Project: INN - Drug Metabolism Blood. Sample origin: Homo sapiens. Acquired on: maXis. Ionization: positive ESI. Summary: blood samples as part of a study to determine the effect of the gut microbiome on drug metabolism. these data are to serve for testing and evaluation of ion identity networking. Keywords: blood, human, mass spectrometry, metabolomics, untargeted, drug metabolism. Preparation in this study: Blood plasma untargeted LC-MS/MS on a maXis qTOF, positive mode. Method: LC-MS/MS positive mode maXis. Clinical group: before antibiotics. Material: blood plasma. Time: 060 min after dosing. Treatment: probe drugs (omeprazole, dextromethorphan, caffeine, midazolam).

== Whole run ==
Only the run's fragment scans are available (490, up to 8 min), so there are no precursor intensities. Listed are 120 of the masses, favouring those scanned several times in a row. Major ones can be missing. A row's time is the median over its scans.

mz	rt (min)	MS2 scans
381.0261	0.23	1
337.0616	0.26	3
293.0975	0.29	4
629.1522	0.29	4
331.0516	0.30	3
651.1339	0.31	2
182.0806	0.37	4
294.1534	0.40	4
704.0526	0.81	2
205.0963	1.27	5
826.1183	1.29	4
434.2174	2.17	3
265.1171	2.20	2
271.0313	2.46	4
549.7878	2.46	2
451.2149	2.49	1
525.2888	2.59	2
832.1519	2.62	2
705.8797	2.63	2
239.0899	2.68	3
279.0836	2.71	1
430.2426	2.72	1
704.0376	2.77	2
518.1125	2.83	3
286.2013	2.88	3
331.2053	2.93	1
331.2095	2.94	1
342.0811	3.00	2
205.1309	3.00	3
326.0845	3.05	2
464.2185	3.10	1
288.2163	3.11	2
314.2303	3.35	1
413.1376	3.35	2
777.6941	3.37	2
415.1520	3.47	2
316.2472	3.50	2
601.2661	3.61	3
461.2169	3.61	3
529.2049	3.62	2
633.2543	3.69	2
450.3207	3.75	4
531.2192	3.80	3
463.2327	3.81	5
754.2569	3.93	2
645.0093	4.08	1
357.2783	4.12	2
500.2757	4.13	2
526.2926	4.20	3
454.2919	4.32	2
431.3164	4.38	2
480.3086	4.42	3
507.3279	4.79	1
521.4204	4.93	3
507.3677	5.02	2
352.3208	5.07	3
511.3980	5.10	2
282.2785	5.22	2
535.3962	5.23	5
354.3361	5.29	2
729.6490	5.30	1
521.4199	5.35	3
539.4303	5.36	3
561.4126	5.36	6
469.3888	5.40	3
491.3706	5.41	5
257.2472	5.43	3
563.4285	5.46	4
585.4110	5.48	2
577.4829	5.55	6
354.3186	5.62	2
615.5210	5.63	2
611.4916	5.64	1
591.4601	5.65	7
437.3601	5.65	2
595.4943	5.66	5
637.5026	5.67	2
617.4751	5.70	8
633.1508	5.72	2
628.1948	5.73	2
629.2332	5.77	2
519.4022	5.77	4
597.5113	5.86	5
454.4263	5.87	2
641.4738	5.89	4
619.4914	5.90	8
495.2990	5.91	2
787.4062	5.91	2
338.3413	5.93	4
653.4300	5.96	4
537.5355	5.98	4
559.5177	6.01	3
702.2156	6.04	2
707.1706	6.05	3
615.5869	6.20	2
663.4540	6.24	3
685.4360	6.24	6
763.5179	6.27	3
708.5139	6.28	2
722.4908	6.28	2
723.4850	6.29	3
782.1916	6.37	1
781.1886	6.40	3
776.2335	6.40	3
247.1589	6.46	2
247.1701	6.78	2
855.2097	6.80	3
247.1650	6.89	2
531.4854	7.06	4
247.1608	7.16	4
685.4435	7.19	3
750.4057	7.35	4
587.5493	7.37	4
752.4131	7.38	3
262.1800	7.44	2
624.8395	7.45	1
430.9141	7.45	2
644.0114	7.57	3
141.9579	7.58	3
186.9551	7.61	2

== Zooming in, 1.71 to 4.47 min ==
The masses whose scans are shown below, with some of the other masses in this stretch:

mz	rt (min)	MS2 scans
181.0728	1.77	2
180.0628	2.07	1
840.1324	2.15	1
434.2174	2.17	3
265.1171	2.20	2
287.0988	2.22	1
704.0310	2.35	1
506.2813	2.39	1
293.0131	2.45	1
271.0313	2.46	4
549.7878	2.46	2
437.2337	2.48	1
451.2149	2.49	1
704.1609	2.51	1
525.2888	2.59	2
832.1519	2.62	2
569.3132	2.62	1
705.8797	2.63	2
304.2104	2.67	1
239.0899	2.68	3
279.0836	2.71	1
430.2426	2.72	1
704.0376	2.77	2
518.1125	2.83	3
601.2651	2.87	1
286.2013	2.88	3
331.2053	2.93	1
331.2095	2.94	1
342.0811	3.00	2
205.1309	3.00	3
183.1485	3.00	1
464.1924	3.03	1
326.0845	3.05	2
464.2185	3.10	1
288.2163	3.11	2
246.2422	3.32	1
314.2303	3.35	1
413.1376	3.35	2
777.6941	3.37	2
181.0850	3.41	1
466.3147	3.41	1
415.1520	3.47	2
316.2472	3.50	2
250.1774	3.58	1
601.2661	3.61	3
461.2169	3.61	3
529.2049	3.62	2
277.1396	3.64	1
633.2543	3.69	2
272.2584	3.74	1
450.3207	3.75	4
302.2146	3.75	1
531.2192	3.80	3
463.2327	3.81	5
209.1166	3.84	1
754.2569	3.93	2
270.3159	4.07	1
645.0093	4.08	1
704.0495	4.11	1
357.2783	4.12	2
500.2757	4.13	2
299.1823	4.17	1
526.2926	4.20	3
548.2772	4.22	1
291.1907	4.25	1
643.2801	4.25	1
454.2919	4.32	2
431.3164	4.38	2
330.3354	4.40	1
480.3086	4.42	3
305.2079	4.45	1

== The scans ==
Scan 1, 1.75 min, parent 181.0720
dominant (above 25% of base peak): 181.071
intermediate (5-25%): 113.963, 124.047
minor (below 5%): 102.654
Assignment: Tentative composition C7H9N4O2+. This scan alone may not settle the call.

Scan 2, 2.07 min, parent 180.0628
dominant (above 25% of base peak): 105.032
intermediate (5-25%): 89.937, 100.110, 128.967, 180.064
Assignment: Tentative composition C7H11NNaO3+.
Peak formulas, by exact mass:
- 180.064 C7H11NNaO3+ (precursor)
- 105.032 C5H6NaO+ loss of C2H5NO2

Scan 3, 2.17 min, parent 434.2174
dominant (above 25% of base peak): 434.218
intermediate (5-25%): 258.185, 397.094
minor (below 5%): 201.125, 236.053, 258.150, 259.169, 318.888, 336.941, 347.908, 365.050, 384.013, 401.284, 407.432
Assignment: Composition C23H32NO7+; not identified further. This scan alone may not settle the call.

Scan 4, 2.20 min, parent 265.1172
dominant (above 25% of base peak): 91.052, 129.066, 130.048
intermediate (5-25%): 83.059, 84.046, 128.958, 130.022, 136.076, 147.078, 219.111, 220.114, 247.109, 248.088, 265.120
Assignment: Level 3: C13H16N2O4 | [M+H]+ | Phenylacetylglutamine or isomer | NC(=O)CCC(NC(=O)Cc1ccccc1)C(=O)O.
Peak formulas, by exact mass:
- 265.120 C13H17N2O4+ (precursor)
- 247.109 C13H15N2O3+ loss of H2O
- 219.111 C12H15N2O2+ loss of CH2O2
- 147.078 C5H11N2O3+
- 136.076 C8H10NO+
- 130.048 C5H8NO3+
- 129.066 C5H9N2O2+
- 91.052 C2H7N2O2+
- 84.046 C4H6NO+
- 83.059 C4H7N2+

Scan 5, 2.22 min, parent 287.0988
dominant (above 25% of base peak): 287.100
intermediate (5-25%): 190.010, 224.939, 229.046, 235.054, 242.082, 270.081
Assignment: Elutes with scan 4, and the two masses fit one molecule, C13H16N2O4, as [M+H]+ there and [M+Na]+ here. So this ion is probably C13H16N2NaO4+.

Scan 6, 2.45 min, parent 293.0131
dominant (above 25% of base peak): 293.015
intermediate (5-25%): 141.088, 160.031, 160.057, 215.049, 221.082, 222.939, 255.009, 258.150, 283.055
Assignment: Tentative composition C9H10N4NaO2S2+. This ion alone may not settle the call.

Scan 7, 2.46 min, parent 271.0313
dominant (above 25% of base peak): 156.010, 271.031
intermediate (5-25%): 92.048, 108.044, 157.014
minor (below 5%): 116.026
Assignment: sulfamethizole, C9H10N4O2S2, [M+H]+, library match (level 2). SMILES Nc1ccc(S(=O)(=O)Nc2nnc(C)s2)cc1. Compound class: Benzenoids / Benzene and substituted derivatives.
Peak formulas, by exact mass:
- 271.031 C9H11N4O2S2+ (precursor)
- 156.010 C6H6NO2S+
- 108.044 C6H6NO+
- 92.048 C6H6N+

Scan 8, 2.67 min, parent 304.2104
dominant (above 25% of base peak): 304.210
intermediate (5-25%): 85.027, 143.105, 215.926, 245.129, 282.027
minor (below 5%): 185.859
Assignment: Composition C15H30NO5+; not identified further. This scan alone may not settle the call.

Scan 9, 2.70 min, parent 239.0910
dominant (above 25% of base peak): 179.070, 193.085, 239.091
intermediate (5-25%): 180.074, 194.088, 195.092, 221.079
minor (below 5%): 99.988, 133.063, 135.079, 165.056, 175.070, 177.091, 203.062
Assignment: Ion C12H15O5+, likely [M+H]+ of C12H14O5; structure open.
Ranked candidates for C12H14O5 [M+H]+:
- 35% 3-carboxy-4-methyl-5-propylene-2-furanpropanoic acid, CC=Cc1oc(CCC(=O)O)c(C(=O)O)c1C
- 14% 3,4-dimethyl-5-carboxyethyl-2-furanacrylic acid, Cc1c(C=CC(=O)O)oc(CCC(=O)O)c1C
- 4% CC1=CC(=O)C(CC(=O)O)(CC(=O)O)C(C)=C1
- 3% CC1=CC=C(C)C(CC(=O)O)(CC(=O)O)C1=O
- 44% something else
Peak formulas, by exact mass:
- 239.091 C12H15O5+ (precursor)
- 221.079 C12H13O4+ loss of H2O
- 193.085 C11H13O3+ loss of CH2O2
- 179.070 C10H11O3+ loss of C2H4O2
- 177.091 C11H13O2+ loss of CH2O3
- 165.056 C9H9O3+ loss of C3H6O2

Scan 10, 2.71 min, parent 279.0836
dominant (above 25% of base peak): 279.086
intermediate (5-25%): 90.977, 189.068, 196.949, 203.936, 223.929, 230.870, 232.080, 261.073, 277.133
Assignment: Tentative composition C12H16NaO6+. This scan alone may not settle the call.

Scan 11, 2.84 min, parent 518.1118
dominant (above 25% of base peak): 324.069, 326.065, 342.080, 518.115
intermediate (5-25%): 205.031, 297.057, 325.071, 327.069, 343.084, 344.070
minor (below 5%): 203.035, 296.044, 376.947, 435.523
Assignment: [M+H]+ of C24H21ClFN3O7; a weak lead is 1-hydroxymidazolam beta-glucuronide, O=C(O)C1OC(OCc2ncc3n2-c2ccc(Cl)cc2C(c2ccccc2F)=NC3)C(O)C(O)C1O or something close to it.
Peak formulas, by exact mass:
- 518.115 C24H22ClFN3O7+ (precursor)
- 342.080 C18H14ClFN3O+

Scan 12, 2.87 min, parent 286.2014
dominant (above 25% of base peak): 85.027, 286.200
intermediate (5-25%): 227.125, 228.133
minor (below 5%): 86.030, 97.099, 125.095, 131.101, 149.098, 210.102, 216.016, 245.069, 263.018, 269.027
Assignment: Composition C15H28NO4+; not identified further.

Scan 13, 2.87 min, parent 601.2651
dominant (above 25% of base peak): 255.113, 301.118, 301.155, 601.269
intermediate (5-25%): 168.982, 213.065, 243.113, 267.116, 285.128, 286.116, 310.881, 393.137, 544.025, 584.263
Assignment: Tentative composition C33H37N4O7+. This scan alone may not settle the call.
Peak formulas, by exact mass:
- 601.269 C33H37N4O7+ (precursor)
- 301.155 C17H21N2O3+
- 301.118 C16H17N2O4+
- 285.128 C21H17O+
- 255.113 C15H15N2O2+
- 243.113 C14H15N2O2+
- 213.065 C12H9N2O2+

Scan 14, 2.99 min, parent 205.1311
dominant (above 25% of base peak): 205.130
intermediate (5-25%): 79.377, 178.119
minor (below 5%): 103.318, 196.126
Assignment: Tentative composition C10H18N2NaO+.

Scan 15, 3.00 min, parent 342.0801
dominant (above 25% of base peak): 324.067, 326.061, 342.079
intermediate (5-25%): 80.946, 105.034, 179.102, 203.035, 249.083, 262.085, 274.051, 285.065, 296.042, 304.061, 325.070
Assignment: Tentatively alpha-Hydroxymidazolam, OCc1ncc2n1-c1ccc(Cl)cc1C(c1ccccc1F)=NC2 (C18H13ClFN3O, [M+H]+). Class: Benzodiazepines.
Ranked candidates for C18H13ClFN3O [M+H]+:
- 52% alpha-Hydroxymidazolam, OCc1ncc2n1-c1ccc(Cl)cc1C(c1ccccc1F)=NC2
- 18% 4-hydroxymidazolam, Cc1ncc2n1-c1ccc(Cl)cc1C(c1ccccc1F)=NC2O
- 30% something else
Peak formulas, by exact mass:
- 342.079 C18H14ClFN3O+ (precursor)
- 324.067 C18H12ClFN3+ loss of H2O
- 296.042 C16H8ClFN3+ loss of C2H6O
- 274.051 C14H10ClFN3+ loss of C4H4O
- 249.083 C16H10FN2+ loss of C2H4ClNO
- 203.035 C11H8ClN2+
- 105.034 C7H5O+

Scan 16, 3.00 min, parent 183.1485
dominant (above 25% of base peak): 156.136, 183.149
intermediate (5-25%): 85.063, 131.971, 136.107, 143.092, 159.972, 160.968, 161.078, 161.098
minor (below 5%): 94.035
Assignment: Composition C10H19N2O+; not identified further. This scan alone may not settle the call. Much of the strong signal is not assigned to this ion.

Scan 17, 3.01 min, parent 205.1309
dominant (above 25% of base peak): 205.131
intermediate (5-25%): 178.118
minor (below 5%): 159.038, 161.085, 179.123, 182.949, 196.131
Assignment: Composition C10H18N2NaO+; not identified further. This scan alone may not settle the call.

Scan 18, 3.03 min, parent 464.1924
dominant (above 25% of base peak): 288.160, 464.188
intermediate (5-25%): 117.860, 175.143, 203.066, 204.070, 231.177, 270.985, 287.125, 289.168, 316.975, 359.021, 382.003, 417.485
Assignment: Ion C23H30NO9+, likely [M+H]+ of C23H29NO9; structure open. Class: Organooxygen compounds. This scan alone may not settle the call.
Ranked candidates for C23H29NO9 [M+H]+:
- 19% COc1cc(C=CC=CC(=O)N2CCCCC2)ccc1OC1OC(C(=O)O)C(O)C(O)C1O (in silico)
- 3% COc1ccc(C=CC=CC(=O)N2CCCCC2)cc1OC1OC(C(=O)O)C(O)C(O)C1O (in silico)
- 78% something else
Peak formulas, by exact mass:
- 464.188 C23H30NO9+ (precursor)
- 288.160 C17H22NO3+
- 287.125 C17H19O4+
- 231.177 C16H23O+

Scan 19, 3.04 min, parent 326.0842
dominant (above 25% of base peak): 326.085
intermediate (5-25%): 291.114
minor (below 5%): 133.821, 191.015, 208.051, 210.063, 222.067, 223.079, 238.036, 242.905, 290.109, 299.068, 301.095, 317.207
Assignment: Tentatively Midazolam, Cc1ncc2n1-c1ccc(Cl)cc1C(c1ccccc1F)=NC2 (C18H13ClFN3, [M+H]+).

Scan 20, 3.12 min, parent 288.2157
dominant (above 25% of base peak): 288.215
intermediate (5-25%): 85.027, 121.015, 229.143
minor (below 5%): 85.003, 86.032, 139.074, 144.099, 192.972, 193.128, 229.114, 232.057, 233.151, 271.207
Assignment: Composition C15H30NO4+; not identified further. Class: Fatty Acyls.
Peak formulas, by exact mass:
- 288.215 C15H30NO4+ (precursor)
- 229.143 C12H21O4+ loss of C3H9N
- 139.074 C8H11O2+
- 85.027 C4H5O2+

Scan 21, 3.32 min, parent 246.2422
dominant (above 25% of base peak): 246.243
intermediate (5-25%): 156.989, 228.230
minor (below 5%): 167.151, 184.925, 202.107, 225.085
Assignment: Tentative composition C14H32NO2+.

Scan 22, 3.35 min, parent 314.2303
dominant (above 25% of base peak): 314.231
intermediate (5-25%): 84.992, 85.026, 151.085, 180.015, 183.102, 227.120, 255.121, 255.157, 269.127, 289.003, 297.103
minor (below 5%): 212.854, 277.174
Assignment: Composition C17H32NO4+; not identified further. This scan alone may not settle the call.

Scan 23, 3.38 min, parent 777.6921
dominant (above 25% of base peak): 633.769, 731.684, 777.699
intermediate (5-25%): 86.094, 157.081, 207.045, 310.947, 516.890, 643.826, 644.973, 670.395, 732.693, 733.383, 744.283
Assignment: Tentative composition C47H94NaO6+. This scan alone may not settle the call.

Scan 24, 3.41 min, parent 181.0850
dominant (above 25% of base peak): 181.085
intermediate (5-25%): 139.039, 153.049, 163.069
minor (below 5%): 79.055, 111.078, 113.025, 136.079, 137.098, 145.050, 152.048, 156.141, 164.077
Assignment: Composition C10H13O3+; not identified further. This scan alone may not settle the call.

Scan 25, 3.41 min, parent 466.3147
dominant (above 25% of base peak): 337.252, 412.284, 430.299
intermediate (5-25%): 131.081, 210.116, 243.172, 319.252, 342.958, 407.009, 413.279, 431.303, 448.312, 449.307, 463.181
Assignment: Ion C26H44NO6+, likely [M+H]+ of C26H43NO6; structure open. Class: Steroids and steroid derivatives.
Ranked candidates for C26H43NO6 [M+H]+:
- 10% glycocholic acid, CC(CCC(=O)NCC(=O)O)C1CCC2C3C(O)CC4CC(O)CCC4(C)C3CC(O)C12C
- 9% CC(CCC(=O)NCC(=O)O)C1CCC2C3(O)CCC4CC(O)CCC4(C)C3CC(O)C12C
- 8% glycohyocholic acid, CC(CCC(=O)NCC(=O)O)C1CCC2C3C(O)C(O)C4CC(O)CCC4(C)C3CCC12C
- 3% CC(CCC(=O)NCC(=O)O)C1CCC2C3CC(O)C4(O)CC(O)CCC4(C)C3CCC12C
- 70% something else
Peak formulas, by exact mass:
- 430.299 C26H40NO4+ loss of 2 H2O
- 412.284 C26H38NO3+ loss of 3 H2O
- 337.252 C24H33O+
- 243.172 C17H23O+

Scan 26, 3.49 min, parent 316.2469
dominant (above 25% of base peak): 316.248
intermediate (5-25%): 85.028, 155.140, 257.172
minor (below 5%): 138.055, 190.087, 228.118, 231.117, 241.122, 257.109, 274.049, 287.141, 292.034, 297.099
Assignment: Level 3: CAR 10:0 | C17H33NO4 | [M+H]+. Branching and the place of the chain on the backbone are not determined.
Peak formulas, by exact mass:
- 316.248 C17H34NO4+ (precursor)
- 138.055 C7H8NO2+
- 85.028 C4H5O2+

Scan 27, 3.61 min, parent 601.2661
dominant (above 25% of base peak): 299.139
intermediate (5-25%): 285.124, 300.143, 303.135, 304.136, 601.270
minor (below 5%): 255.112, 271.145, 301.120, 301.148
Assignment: Composition C33H37N4O7+; not identified further. Class: Tetrapyrroles and derivatives.
Peak formulas, by exact mass:
- 601.270 C33H37N4O7+ (precursor)
- 299.139 C17H19N2O3+

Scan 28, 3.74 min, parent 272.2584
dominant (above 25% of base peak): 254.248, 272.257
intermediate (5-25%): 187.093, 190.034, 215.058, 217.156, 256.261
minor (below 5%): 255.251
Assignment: Composition C16H34NO2+; not identified further.
Peak formulas, by exact mass:
- 272.257 C16H34NO2+ (precursor)
- 254.248 C16H32NO+ loss of H2O

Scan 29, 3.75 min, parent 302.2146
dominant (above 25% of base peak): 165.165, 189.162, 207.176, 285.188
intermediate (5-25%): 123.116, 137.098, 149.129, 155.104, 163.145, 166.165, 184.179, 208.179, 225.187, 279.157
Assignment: Composition C16H32NO2S+; not identified further.
Peak formulas, by exact mass:
- 285.188 C16H29O2S+ loss of NH3
- 225.187 C14H25O2+ loss of C2H7NS
- 207.176 C14H23O+
- 189.162 C14H21+
- 165.165 C12H21+
- 123.116 C9H15+

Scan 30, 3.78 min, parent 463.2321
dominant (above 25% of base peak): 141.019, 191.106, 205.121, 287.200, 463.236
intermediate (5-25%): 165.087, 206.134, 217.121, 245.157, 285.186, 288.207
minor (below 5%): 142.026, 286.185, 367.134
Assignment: Composition C25H35O8+; not identified further.
Peak formulas, by exact mass:
- 463.236 C25H35O8+ (precursor)
- 287.200 C19H27O2+
- 285.186 C19H25O2+
- 217.121 C14H17O2+
- 205.121 C13H17O2+
- 191.106 C12H15O2+
- 141.019 C6H5O4+

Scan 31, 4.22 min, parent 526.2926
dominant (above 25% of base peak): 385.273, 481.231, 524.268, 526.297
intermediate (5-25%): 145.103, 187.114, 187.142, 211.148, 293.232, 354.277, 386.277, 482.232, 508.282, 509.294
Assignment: Level 3: LPE 22:6 | C27H44NO7P | [M+H]+.
Peak formulas, by exact mass:
- 526.297 C27H45NO7P+ (precursor)
- 508.282 C27H43NO6P+ loss of H2O
- 482.232 C24H37NO7P+ loss of C3H8
- 481.231 C25H38O7P+ loss of C2H7N
- 385.273 C25H37O3+
- 187.114 C13H15O+

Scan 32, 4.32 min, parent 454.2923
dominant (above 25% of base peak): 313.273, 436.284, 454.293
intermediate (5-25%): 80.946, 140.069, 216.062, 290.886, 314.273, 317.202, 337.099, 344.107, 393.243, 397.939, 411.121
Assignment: [M+H]+ of LPE 16:0, C21H44NO7P (rule-based lipid annotation). Branching and the place of the chain on the backbone are not determined.
Peak formulas, by exact mass:
- 454.293 C21H45NO7P+ (precursor)
- 436.284 C21H43NO6P+ loss of H2O
- 393.243 C19H38O6P+ loss of C2H7NO
- 313.273 C19H37O3+
- 216.062 C5H15NO6P+
- 140.069 C7H10NO2+

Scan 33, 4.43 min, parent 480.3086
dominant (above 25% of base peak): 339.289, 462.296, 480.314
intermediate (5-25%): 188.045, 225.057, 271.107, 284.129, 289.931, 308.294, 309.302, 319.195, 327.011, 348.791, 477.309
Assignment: [M+H]+ of LPE 18:1, C23H46NO7P (rule-based lipid annotation).
Peak formulas, by exact mass:
- 480.314 C23H47NO7P+ (precursor)
- 462.296 C23H45NO6P+ loss of H2O
- 339.289 C21H39O3+
- 308.294 C20H38NO+
- 284.129 C10H23NO6P+
- 188.045 C7H11NO3P+

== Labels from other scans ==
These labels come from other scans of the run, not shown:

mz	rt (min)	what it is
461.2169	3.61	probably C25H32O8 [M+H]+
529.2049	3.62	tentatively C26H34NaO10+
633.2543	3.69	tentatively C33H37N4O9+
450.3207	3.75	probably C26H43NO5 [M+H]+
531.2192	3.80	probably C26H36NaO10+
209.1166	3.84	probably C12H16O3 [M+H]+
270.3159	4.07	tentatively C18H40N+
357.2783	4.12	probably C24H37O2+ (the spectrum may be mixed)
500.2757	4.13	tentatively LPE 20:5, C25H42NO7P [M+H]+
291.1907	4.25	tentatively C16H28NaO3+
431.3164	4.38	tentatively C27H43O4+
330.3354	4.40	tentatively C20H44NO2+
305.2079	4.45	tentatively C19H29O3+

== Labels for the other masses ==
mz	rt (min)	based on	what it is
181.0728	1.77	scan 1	tentatively C7H9N4O2+
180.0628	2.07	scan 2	tentatively C7H11NNaO3+
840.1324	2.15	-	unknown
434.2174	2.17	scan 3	probably C23H32NO7+
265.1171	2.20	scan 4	tentatively Phenylacetylglutamine or an isomer, C13H16N2O4 [M+H]+
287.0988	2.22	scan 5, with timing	probably [M+Na]+ of the molecule that gives 265.1171 (tentatively Phenylacetylglutamine or an isomer)
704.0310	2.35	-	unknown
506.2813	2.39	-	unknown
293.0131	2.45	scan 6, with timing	probably [M+Na]+ of the molecule that gives 271.0313 (putatively sulfamethizole), often an added standard
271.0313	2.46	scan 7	putatively sulfamethizole, C9H10N4O2S2 [M+H]+, often an added standard
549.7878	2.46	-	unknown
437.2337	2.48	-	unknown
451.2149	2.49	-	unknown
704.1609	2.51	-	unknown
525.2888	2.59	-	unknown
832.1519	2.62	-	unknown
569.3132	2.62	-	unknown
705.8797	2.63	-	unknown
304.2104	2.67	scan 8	probably C15H30NO5+
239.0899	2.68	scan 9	probably C12H14O5 [M+H]+
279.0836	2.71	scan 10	tentatively C12H16NaO6+
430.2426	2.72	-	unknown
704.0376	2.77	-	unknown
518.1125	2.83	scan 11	tentatively 1-hydroxymidazolam beta-glucuronide or an isomer, C24H21ClFN3O7 [M+H]+
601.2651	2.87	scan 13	tentatively C33H37N4O7+
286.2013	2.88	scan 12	probably C15H28NO4+
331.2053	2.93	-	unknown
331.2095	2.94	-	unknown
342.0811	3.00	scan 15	tentatively alpha-Hydroxymidazolam, C18H13ClFN3O [M+H]+
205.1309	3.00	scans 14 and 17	tentatively C10H18N2NaO+
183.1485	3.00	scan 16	probably C10H19N2O+ (the spectrum may be mixed)
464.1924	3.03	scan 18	probably C23H29NO9 [M+H]+
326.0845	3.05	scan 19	tentatively Midazolam, C18H13ClFN3 [M+H]+
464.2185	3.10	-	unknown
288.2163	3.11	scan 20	C15H30NO4+
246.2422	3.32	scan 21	tentatively C14H32NO2+
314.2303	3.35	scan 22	probably C17H32NO4+
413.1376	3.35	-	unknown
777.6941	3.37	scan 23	tentatively C47H94NaO6+
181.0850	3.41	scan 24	probably C10H13O3+
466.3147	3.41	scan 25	probably C26H43NO6 [M+H]+
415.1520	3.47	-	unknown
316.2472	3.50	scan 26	CAR 10:0, C17H33NO4 [M+H]+
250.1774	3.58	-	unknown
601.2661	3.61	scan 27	C33H37N4O7+
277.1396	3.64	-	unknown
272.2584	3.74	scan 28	C16H34NO2+
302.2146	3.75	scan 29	C16H32NO2S+
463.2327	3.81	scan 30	C25H35O8+
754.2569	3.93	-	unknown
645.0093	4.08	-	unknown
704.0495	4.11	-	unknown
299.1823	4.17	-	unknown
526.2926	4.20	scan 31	LPE 22:6, C27H44NO7P [M+H]+
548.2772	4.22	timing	probably [M+Na]+ of the molecule that gives 526.2926 (LPE 22:6)
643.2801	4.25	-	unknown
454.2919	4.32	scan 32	LPE 16:0, C21H44NO7P [M+H]+
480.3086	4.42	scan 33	LPE 18:1, C23H46NO7P [M+H]+

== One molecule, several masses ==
- At 2.20 min, 2 masses probably come from one molecule, tentatively Phenylacetylglutamine or an isomer (C13H16N2O4): 265.1171 [M+H]+ and 287.0988 [M+Na]+.
- At 2.46 min, 2 masses probably come from one molecule, putatively sulfamethizole (C9H10N4O2S2), often an added standard: 271.0313 [M+H]+ and 293.0131 [M+Na]+.
- At 4.20 min, 2 masses probably come from one molecule, LPE 22:6 (C27H44NO7P): 526.2926 [M+H]+ and 548.2772 [M+Na]+.